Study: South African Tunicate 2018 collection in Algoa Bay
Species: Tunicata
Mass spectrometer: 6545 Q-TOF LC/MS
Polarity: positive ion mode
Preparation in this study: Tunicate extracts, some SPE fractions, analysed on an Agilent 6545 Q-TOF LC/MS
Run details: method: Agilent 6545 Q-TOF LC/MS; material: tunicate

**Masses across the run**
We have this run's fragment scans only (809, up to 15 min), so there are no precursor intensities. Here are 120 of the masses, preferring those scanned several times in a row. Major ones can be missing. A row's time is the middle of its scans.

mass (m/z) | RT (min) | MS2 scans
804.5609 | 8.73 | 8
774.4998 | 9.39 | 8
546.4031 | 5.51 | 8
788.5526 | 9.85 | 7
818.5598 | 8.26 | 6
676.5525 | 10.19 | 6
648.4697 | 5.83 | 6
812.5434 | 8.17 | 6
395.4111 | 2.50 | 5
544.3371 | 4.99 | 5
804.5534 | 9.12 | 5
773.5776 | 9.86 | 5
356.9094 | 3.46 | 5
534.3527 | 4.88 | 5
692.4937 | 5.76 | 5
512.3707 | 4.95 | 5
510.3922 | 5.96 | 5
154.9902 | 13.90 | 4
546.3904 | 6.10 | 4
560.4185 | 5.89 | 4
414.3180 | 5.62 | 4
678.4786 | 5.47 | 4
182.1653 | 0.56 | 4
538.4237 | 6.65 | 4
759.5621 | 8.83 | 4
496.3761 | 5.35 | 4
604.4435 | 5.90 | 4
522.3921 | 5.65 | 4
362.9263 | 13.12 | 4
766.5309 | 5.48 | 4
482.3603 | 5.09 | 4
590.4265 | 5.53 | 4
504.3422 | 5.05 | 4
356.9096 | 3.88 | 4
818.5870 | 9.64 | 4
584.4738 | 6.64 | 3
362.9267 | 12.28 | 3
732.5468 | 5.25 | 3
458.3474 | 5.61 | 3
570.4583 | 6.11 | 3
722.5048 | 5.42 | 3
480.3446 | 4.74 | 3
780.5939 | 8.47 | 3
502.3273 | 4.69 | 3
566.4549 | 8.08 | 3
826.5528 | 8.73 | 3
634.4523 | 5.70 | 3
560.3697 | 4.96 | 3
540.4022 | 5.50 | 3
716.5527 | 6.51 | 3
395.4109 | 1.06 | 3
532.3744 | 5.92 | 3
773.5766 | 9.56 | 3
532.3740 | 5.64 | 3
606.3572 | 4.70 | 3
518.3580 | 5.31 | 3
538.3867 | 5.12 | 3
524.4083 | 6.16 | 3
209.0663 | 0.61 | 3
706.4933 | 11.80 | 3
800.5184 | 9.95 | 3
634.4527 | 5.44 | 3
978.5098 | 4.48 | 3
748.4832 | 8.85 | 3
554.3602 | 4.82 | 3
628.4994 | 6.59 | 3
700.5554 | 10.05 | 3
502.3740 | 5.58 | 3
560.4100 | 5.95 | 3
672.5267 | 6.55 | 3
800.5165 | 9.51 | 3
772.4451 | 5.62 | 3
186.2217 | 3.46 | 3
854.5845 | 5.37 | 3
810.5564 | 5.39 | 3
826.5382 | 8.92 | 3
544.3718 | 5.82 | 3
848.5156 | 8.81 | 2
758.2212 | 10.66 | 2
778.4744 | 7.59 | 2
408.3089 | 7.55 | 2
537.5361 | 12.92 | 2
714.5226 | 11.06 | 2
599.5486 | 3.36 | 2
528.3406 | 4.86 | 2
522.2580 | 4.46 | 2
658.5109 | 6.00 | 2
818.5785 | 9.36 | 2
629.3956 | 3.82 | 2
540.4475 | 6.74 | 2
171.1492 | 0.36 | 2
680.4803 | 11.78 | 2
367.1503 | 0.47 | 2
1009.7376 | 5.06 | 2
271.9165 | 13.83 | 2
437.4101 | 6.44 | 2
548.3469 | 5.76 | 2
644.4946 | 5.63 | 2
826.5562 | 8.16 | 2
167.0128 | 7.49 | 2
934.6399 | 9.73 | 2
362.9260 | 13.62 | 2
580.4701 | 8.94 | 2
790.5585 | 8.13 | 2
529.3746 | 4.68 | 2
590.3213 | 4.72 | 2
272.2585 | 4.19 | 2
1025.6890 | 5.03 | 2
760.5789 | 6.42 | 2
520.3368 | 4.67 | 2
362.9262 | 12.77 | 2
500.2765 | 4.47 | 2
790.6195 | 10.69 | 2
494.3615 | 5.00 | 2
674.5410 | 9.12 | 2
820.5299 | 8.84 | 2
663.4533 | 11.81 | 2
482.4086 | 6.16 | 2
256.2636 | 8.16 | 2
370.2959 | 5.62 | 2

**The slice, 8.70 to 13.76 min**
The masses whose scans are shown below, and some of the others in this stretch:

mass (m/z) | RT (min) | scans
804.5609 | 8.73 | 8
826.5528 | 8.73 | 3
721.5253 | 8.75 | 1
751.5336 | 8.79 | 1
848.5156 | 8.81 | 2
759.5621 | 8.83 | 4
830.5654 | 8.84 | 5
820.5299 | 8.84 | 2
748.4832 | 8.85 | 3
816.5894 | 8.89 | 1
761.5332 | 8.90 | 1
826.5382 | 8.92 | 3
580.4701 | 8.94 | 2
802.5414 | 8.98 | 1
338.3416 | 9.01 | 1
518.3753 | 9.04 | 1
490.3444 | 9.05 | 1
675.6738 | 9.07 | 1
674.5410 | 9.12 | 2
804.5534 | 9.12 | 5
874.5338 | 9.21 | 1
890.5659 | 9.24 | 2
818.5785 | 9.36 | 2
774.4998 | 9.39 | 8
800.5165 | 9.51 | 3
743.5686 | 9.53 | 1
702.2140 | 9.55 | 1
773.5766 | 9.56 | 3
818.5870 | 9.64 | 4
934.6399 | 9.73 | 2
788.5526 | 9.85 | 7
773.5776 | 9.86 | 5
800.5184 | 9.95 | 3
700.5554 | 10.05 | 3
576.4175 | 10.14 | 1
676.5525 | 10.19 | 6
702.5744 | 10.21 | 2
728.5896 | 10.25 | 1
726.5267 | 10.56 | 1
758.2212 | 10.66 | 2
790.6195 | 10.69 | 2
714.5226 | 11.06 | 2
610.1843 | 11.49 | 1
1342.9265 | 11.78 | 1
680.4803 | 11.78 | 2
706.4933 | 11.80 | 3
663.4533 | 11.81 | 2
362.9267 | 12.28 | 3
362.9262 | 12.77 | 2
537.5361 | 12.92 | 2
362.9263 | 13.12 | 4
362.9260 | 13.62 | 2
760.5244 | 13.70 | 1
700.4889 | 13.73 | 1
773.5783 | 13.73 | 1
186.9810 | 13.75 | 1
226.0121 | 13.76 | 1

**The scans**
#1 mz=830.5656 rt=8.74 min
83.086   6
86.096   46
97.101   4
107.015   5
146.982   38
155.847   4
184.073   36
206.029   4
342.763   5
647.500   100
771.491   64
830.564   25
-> Ion C46H82NNaO8P+, likely [M+Na]+ of C46H82NO8P; structure open. Class: Glycerophospholipids.
Annotated peaks: 830.564 = C46H82NNaO8P+ (precursor) | 771.491 = C43H73NaO8P+ (C3H9N lost) | 146.982 = C2H5NaO4P+ | 97.101 = C7H13+ | 86.096 = C5H12N+ | 83.086 = C6H11+

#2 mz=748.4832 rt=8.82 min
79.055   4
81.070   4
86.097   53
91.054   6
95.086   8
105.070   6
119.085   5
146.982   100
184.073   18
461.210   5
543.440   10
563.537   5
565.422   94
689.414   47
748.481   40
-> Ion C40H72NNaO8P+, likely [M+Na]+ of C40H72NO8P; structure open. Class: Glycerophospholipids.
Annotated peaks: 748.481 = C40H72NNaO8P+ (precursor) | 689.414 = C37H63NaO8P+ (C3H9N lost) | 146.982 = C2H5NaO4P+ | 119.085 = C9H11+ | 105.070 = C8H9+ | 95.086 = C7H11+ | 91.054 = C7H7+ | 86.097 = C5H12N+ | 81.070 = C6H9+ | 79.055 = C6H7+

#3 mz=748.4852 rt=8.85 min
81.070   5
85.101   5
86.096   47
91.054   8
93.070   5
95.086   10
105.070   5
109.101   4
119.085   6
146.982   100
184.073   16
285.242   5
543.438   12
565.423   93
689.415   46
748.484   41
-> Ion C40H72NNaO8P+, likely [M+Na]+ of C40H72NO8P; structure open. Class: Glycerophospholipids.
Annotated peaks: 748.484 = C40H72NNaO8P+ (precursor) | 689.415 = C37H63NaO8P+ (C3H9N lost) | 285.242 = C17H33O3+ | 146.982 = C2H5NaO4P+ | 119.085 = C9H11+ | 109.101 = C8H13+ | 105.070 = C8H9+ | 95.086 = C7H11+ | 93.070 = C7H9+ | 91.054 = C7H7+ | 86.096 = C5H12N+ | 85.101 = C6H13+ | 81.070 = C6H9+

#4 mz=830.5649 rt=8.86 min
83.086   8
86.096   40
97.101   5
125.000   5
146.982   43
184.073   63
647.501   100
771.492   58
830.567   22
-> Ion C46H82NNaO8P+, likely [M+Na]+ of C46H82NO8P; structure open. Class: Glycerophospholipids.
Annotated peaks: 830.567 = C46H82NNaO8P+ (precursor) | 771.492 = C43H73NaO8P+ (C3H9N lost) | 146.982 = C2H5NaO4P+ | 97.101 = C7H13+ | 86.096 = C5H12N+ | 83.086 = C6H11+

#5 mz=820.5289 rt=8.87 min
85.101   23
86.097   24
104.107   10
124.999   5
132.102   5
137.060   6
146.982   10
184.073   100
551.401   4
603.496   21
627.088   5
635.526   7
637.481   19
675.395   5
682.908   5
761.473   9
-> By mass alone: 104.107 C5H14NO+, 86.097 C5H12N+, 85.101 C6H13+.

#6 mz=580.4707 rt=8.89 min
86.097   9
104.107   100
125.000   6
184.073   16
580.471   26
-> Ion C31H67NO6P+, likely [M+H]+ of C31H66NO6P; structure open. Class: Glycerophospholipids.
Annotated peaks: 580.471 = C31H67NO6P+ (precursor) | 125.000 = C2H6O4P+ | 104.107 = C5H14NO+ | 86.097 = C5H12N+

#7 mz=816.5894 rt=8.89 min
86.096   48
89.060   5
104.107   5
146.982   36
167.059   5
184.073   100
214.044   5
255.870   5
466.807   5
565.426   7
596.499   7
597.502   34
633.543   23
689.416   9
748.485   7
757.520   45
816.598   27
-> Ion formula probably C46H84NNaO7P+. Class: Glycerophospholipids. This scan alone may not settle the call.
Annotated peaks: 146.982 = C2H5NaO4P+ | 104.107 = C5H14NO+ | 86.096 = C5H12N+

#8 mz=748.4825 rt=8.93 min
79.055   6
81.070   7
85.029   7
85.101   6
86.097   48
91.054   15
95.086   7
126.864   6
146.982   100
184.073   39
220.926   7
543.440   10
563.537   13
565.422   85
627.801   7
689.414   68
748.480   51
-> By mass alone: 95.086 C7H11+, 91.054 C7H7+, 86.097 C5H12N+, 85.101 C6H13+, 85.029 C4H5O2+, 81.070 C6H9+, 79.055 C6H7+.

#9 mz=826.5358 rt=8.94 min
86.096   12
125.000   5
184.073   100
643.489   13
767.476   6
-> Ion formula probably C46H78NNaO8P+. Class: Glycerophospholipids. Another ion of the same compound would help confirm this.
Annotated peaks: 86.096 = C5H12N+

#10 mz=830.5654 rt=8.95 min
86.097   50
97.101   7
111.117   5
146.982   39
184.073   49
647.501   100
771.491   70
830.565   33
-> Ion C46H82NNaO8P+, likely [M+Na]+ of C46H82NO8P; structure open. Class: Glycerophospholipids.
Annotated peaks: 830.565 = C46H82NNaO8P+ (precursor) | 771.491 = C43H73NaO8P+ (C3H9N lost) | 146.982 = C2H5NaO4P+ | 111.117 = C8H15+ | 97.101 = C7H13+ | 86.097 = C5H12N+

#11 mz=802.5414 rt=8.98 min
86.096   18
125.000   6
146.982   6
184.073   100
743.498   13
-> Ion C46H77NO8P+, likely [M+H]+ of C46H76NO8P; structure open. Class: Glycerophospholipids.
Annotated peaks: 743.498 = C44H72O7P+ (C2H5NO lost) | 125.000 = C2H6O4P+ | 86.096 = C5H12N+

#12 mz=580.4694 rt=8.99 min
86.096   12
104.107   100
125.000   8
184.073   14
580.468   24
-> Ion C31H67NO6P+, likely [M+H]+ of C31H66NO6P; structure open. Class: Glycerophospholipids.
Annotated peaks: 580.468 = C31H67NO6P+ (precursor) | 125.000 = C2H6O4P+ | 104.107 = C5H14NO+ | 86.096 = C5H12N+

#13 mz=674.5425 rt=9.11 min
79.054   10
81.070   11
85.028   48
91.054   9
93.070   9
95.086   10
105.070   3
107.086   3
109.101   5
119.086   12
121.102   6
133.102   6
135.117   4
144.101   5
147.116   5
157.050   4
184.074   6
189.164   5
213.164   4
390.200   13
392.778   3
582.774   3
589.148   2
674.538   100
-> By mass alone: 147.116 C11H15+, 135.117 C10H15+, 133.102 C10H13+, 121.102 C9H13+, 119.086 C9H11+, 109.101 C8H13+, 107.086 C8H11+, 105.070 C8H9+, 95.086 C7H11+, 93.070 C7H9+, 91.054 C7H7+, 85.028 C4H5O2+, 81.070 C6H9+, 79.054 C6H7+. Commonly read as 91.054 (benzyl or tropylium), though other structures fit.

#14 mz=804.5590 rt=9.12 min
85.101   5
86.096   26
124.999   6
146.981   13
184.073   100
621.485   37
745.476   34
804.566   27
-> Probably PC 38:7, C46H78NO8P, as [M+H]+. This scan alone may not settle the call.
Annotated peaks: 745.476 = C43H70O8P+ (C3H9N lost) | 124.999 = C2H6O4P+ | 86.096 = C5H12N+ | 85.101 = C6H13+

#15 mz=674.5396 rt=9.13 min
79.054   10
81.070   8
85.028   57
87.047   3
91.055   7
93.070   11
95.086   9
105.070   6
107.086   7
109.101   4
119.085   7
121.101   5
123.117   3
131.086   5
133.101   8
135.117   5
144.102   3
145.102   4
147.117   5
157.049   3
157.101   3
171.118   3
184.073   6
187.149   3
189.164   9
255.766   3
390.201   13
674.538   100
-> By mass alone: 171.118 C13H15+, 147.117 C11H15+, 145.102 C11H13+, 135.117 C10H15+, 133.101 C10H13+, 131.086 C10H11+, 123.117 C9H15+, 121.101 C9H13+, 119.085 C9H11+, 109.101 C8H13+, 107.086 C8H11+, 105.070 C8H9+, 95.086 C7H11+, 93.070 C7H9+, 91.055 C7H7+, 85.028 C4H5O2+, 81.070 C6H9+, 79.054 C6H7+. Formula candidates: C41H72NO6+, score 0.11.

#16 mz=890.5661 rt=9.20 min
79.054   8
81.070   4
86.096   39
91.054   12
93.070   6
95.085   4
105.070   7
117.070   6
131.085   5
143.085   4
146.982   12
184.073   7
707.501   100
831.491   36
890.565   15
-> Neutral losses: C3H9N to 831.491. By mass alone: 117.070 C9H9+, 105.070 C8H9+, 93.070 C7H9+, 91.054 C7H7+, 86.096 C5H12N+, 79.054 C6H7+.

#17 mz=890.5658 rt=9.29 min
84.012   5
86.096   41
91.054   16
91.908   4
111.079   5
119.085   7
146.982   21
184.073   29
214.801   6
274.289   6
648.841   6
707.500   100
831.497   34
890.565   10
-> By mass alone: 119.085 C9H11+, 91.054 C7H7+, 86.096 C5H12N+. Commonly read as 91.054 (benzyl or tropylium), though other structures fit.

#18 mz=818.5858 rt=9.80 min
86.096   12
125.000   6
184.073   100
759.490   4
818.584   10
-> A weak lead: PC 36:2;O2, C44H84NO10P, [M+H]+. This scan alone may not settle the call.
Annotated peaks: 818.584 = C44H85NO10P+ (precursor) | 125.000 = C2H6O4P+ | 86.096 = C5H12N+

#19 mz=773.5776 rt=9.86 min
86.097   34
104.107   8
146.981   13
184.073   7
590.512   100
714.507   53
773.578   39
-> Neutral losses: C3H9N to 714.507. By mass alone: 104.107 C5H14NO+, 86.097 C5H12N+.

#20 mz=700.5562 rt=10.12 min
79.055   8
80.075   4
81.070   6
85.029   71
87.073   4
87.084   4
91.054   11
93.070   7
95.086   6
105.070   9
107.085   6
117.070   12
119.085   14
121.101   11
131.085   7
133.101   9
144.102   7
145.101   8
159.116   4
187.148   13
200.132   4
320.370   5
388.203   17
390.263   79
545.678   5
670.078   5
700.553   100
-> Ion formula probably C36H78NO11+. This spectrum alone may not be enough to confirm it.
Ranked candidates for C36H74O11 [M+NH4]+: 0.06 CCCCCCCCCCCCCOCCOCCOCCOCCOCCOCCOCCOCCOCCOCCOC(C)C | 0.04 CCCCCCCCCCCCCOCC(C)OCC(C)OCC(C)OCCOCCOCCOCCOCCOCCOCCO | 0.03 CCCCCCCCCCCCCCCCOCCOCCOCCOCCOCCOCCOCCOCCOCCOCCO | 0.87 none of these
Annotated peaks: 700.553 = C36H78NO11+ (precursor) | 187.148 = C14H19+ | 159.116 = C12H15+ | 145.101 = C11H13+ | 133.101 = C10H13+ | 131.085 = C10H11+ | 121.101 = C9H13+ | 119.085 = C9H11+ | 117.070 = C9H9+ | 107.085 = C8H11+ | 105.070 = C8H9+ | 95.086 = C7H11+ | 93.070 = C7H9+ | 91.054 = C7H7+ | 85.029 = C4H5O2+ | 81.070 = C6H9+ | 79.055 = C6H7+

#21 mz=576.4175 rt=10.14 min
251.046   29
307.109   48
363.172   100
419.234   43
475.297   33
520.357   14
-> Neutral losses: C4H8 to 520.357. Formula candidates: C34H59NO4P+, score 0.21.

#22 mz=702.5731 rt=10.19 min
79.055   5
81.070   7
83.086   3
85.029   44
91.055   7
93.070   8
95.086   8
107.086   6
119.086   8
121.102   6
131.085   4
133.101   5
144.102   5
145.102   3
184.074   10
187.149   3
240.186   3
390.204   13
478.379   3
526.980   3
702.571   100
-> By mass alone: 145.102 C11H13+, 144.102 C7H14NO2+, 133.101 C10H13+, 131.085 C10H11+, 121.102 C9H13+, 119.086 C9H11+, 107.086 C8H11+, 95.086 C7H11+, 93.070 C7H9+, 91.055 C7H7+, 85.029 C4H5O2+, 83.086 C6H11+, 81.070 C6H9+, 79.055 C6H7+. Commonly read as 91.055 (benzyl or tropylium), though other structures fit.

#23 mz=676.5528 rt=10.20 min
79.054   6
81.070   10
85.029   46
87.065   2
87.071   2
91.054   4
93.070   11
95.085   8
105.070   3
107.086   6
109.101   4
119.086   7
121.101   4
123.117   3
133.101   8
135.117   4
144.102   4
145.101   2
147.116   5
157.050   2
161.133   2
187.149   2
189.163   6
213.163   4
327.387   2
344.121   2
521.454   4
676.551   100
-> By mass alone: 147.116 C11H15+, 135.117 C10H15+, 133.101 C10H13+, 123.117 C9H15+, 121.101 C9H13+, 119.086 C9H11+, 109.101 C8H13+, 107.086 C8H11+, 105.070 C8H9+, 95.085 C7H11+, 93.070 C7H9+, 91.054 C7H7+, 85.029 C4H5O2+, 81.070 C6H9+, 79.054 C6H7+. Formula candidates: C41H74NO6+, score 0.41.

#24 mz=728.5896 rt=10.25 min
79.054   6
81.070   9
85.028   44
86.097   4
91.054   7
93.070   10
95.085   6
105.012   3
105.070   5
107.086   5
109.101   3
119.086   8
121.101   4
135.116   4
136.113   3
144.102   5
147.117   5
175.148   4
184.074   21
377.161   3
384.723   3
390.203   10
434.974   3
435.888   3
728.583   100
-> By mass alone: 147.117 C11H15+, 144.102 C7H14NO2+, 136.113 C9H14N+, 121.101 C9H13+, 119.086 C9H11+, 109.101 C8H13+, 107.086 C8H11+, 105.070 C8H9+, 95.085 C7H11+, 93.070 C7H9+, 91.054 C7H7+, 86.097 C5H12N+, 85.028 C4H5O2+, 81.070 C6H9+, 79.054 C6H7+. Commonly read as 91.054 (benzyl or tropylium), though other structures fit.

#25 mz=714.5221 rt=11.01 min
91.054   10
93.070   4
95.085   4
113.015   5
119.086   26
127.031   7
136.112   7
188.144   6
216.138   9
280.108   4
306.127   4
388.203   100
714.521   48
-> By mass alone: 136.112 C9H14N+, 119.086 C9H11+, 91.054 C7H7+. Formula candidates: C43H73NO5P+, score 0.19.

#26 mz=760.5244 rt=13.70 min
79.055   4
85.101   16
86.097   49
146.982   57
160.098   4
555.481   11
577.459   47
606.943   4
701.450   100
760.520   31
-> Ion C42H76NNaO7P+, likely [M+Na]+ of C42H76NO7P; structure open. Class: Glycerophospholipids.
Annotated peaks: 760.520 = C42H76NNaO7P+ (precursor) | 701.450 = C39H67NaO7P+ (C3H9N lost) | 146.982 = C2H5NaO4P+ | 86.097 = C5H12N+ | 85.101 = C6H13+ | 79.055 = C6H7+

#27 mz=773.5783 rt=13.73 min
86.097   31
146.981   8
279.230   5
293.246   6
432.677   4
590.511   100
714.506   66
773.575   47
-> Neutral losses: C3H9N to 714.506. By mass alone: 86.097 C5H12N+. Commonly read as 86.097 (leucine or isoleucine immonium), though other structures fit.

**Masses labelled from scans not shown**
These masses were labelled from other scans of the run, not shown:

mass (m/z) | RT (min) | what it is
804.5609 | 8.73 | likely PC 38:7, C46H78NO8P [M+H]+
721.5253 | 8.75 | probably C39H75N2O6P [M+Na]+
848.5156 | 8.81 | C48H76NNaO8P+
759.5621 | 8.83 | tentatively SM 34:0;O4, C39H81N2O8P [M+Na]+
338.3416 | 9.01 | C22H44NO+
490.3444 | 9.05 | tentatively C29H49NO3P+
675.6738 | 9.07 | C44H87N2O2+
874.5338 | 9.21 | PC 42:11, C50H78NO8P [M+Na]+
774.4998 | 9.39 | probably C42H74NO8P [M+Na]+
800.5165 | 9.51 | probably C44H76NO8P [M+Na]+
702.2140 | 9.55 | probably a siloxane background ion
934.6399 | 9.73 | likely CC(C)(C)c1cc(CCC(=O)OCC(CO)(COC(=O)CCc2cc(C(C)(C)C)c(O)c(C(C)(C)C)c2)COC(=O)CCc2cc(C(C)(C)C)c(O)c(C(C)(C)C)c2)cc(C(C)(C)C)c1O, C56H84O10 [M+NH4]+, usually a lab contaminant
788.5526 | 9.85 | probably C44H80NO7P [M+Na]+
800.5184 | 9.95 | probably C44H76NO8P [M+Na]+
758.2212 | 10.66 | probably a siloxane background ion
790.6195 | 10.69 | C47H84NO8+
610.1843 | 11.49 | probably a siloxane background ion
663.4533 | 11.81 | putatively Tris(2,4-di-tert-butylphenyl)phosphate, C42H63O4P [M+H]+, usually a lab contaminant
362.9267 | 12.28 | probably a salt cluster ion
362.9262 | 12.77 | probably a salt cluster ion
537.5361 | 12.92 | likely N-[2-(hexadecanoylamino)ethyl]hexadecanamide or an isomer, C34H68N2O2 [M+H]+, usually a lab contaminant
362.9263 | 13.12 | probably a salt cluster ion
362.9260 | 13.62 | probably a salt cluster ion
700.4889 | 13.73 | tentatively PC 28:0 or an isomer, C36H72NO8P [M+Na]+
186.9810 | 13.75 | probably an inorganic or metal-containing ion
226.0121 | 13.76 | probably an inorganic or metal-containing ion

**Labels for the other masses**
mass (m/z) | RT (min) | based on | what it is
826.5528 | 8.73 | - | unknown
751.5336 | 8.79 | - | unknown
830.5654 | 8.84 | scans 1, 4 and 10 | probably C46H82NO8P [M+Na]+
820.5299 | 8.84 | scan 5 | unknown
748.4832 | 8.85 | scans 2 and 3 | probably C40H72NO8P [M+Na]+
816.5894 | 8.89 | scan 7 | tentatively C46H84NNaO7P+
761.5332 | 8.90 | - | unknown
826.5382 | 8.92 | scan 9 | tentatively C46H78NNaO8P+
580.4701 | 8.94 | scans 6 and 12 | probably C31H66NO6P [M+H]+
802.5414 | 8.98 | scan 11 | probably C46H76NO8P [M+H]+
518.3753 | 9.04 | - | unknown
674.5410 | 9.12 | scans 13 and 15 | unknown
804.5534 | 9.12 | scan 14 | likely PC 38:7, C46H78NO8P [M+H]+
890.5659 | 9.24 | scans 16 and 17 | unknown
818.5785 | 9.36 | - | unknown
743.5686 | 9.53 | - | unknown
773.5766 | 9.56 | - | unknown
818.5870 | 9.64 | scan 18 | tentatively PC 36:2;O2, C44H84NO10P [M+H]+
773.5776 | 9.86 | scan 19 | unknown
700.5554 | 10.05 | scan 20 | tentatively C36H78NO11+
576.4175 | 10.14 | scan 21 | unknown
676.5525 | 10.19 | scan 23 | unknown
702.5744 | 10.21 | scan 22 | unknown
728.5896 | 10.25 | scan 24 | unknown
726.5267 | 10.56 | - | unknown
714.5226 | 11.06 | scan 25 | unknown
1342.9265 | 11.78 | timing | probably [2M+NH4]+ of the molecule that gives 663.4533 (putatively Tris(2,4-di-tert-butylphenyl)phosphate), usually a lab contaminant
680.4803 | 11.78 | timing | probably [M+NH4]+ of the molecule that gives 663.4533 (putatively Tris(2,4-di-tert-butylphenyl)phosphate), usually a lab contaminant
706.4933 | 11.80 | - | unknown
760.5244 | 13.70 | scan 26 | probably C42H76NO7P [M+Na]+
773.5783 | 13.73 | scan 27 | unknown

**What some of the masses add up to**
- At 11.81 min, 3 masses probably come from one molecule, putatively Tris(2,4-di-tert-butylphenyl)phosphate (C42H63O4P), usually a lab contaminant: 663.4533 [M+H]+, 680.4803 [M+NH4]+ and 1342.9265 [2M+NH4]+.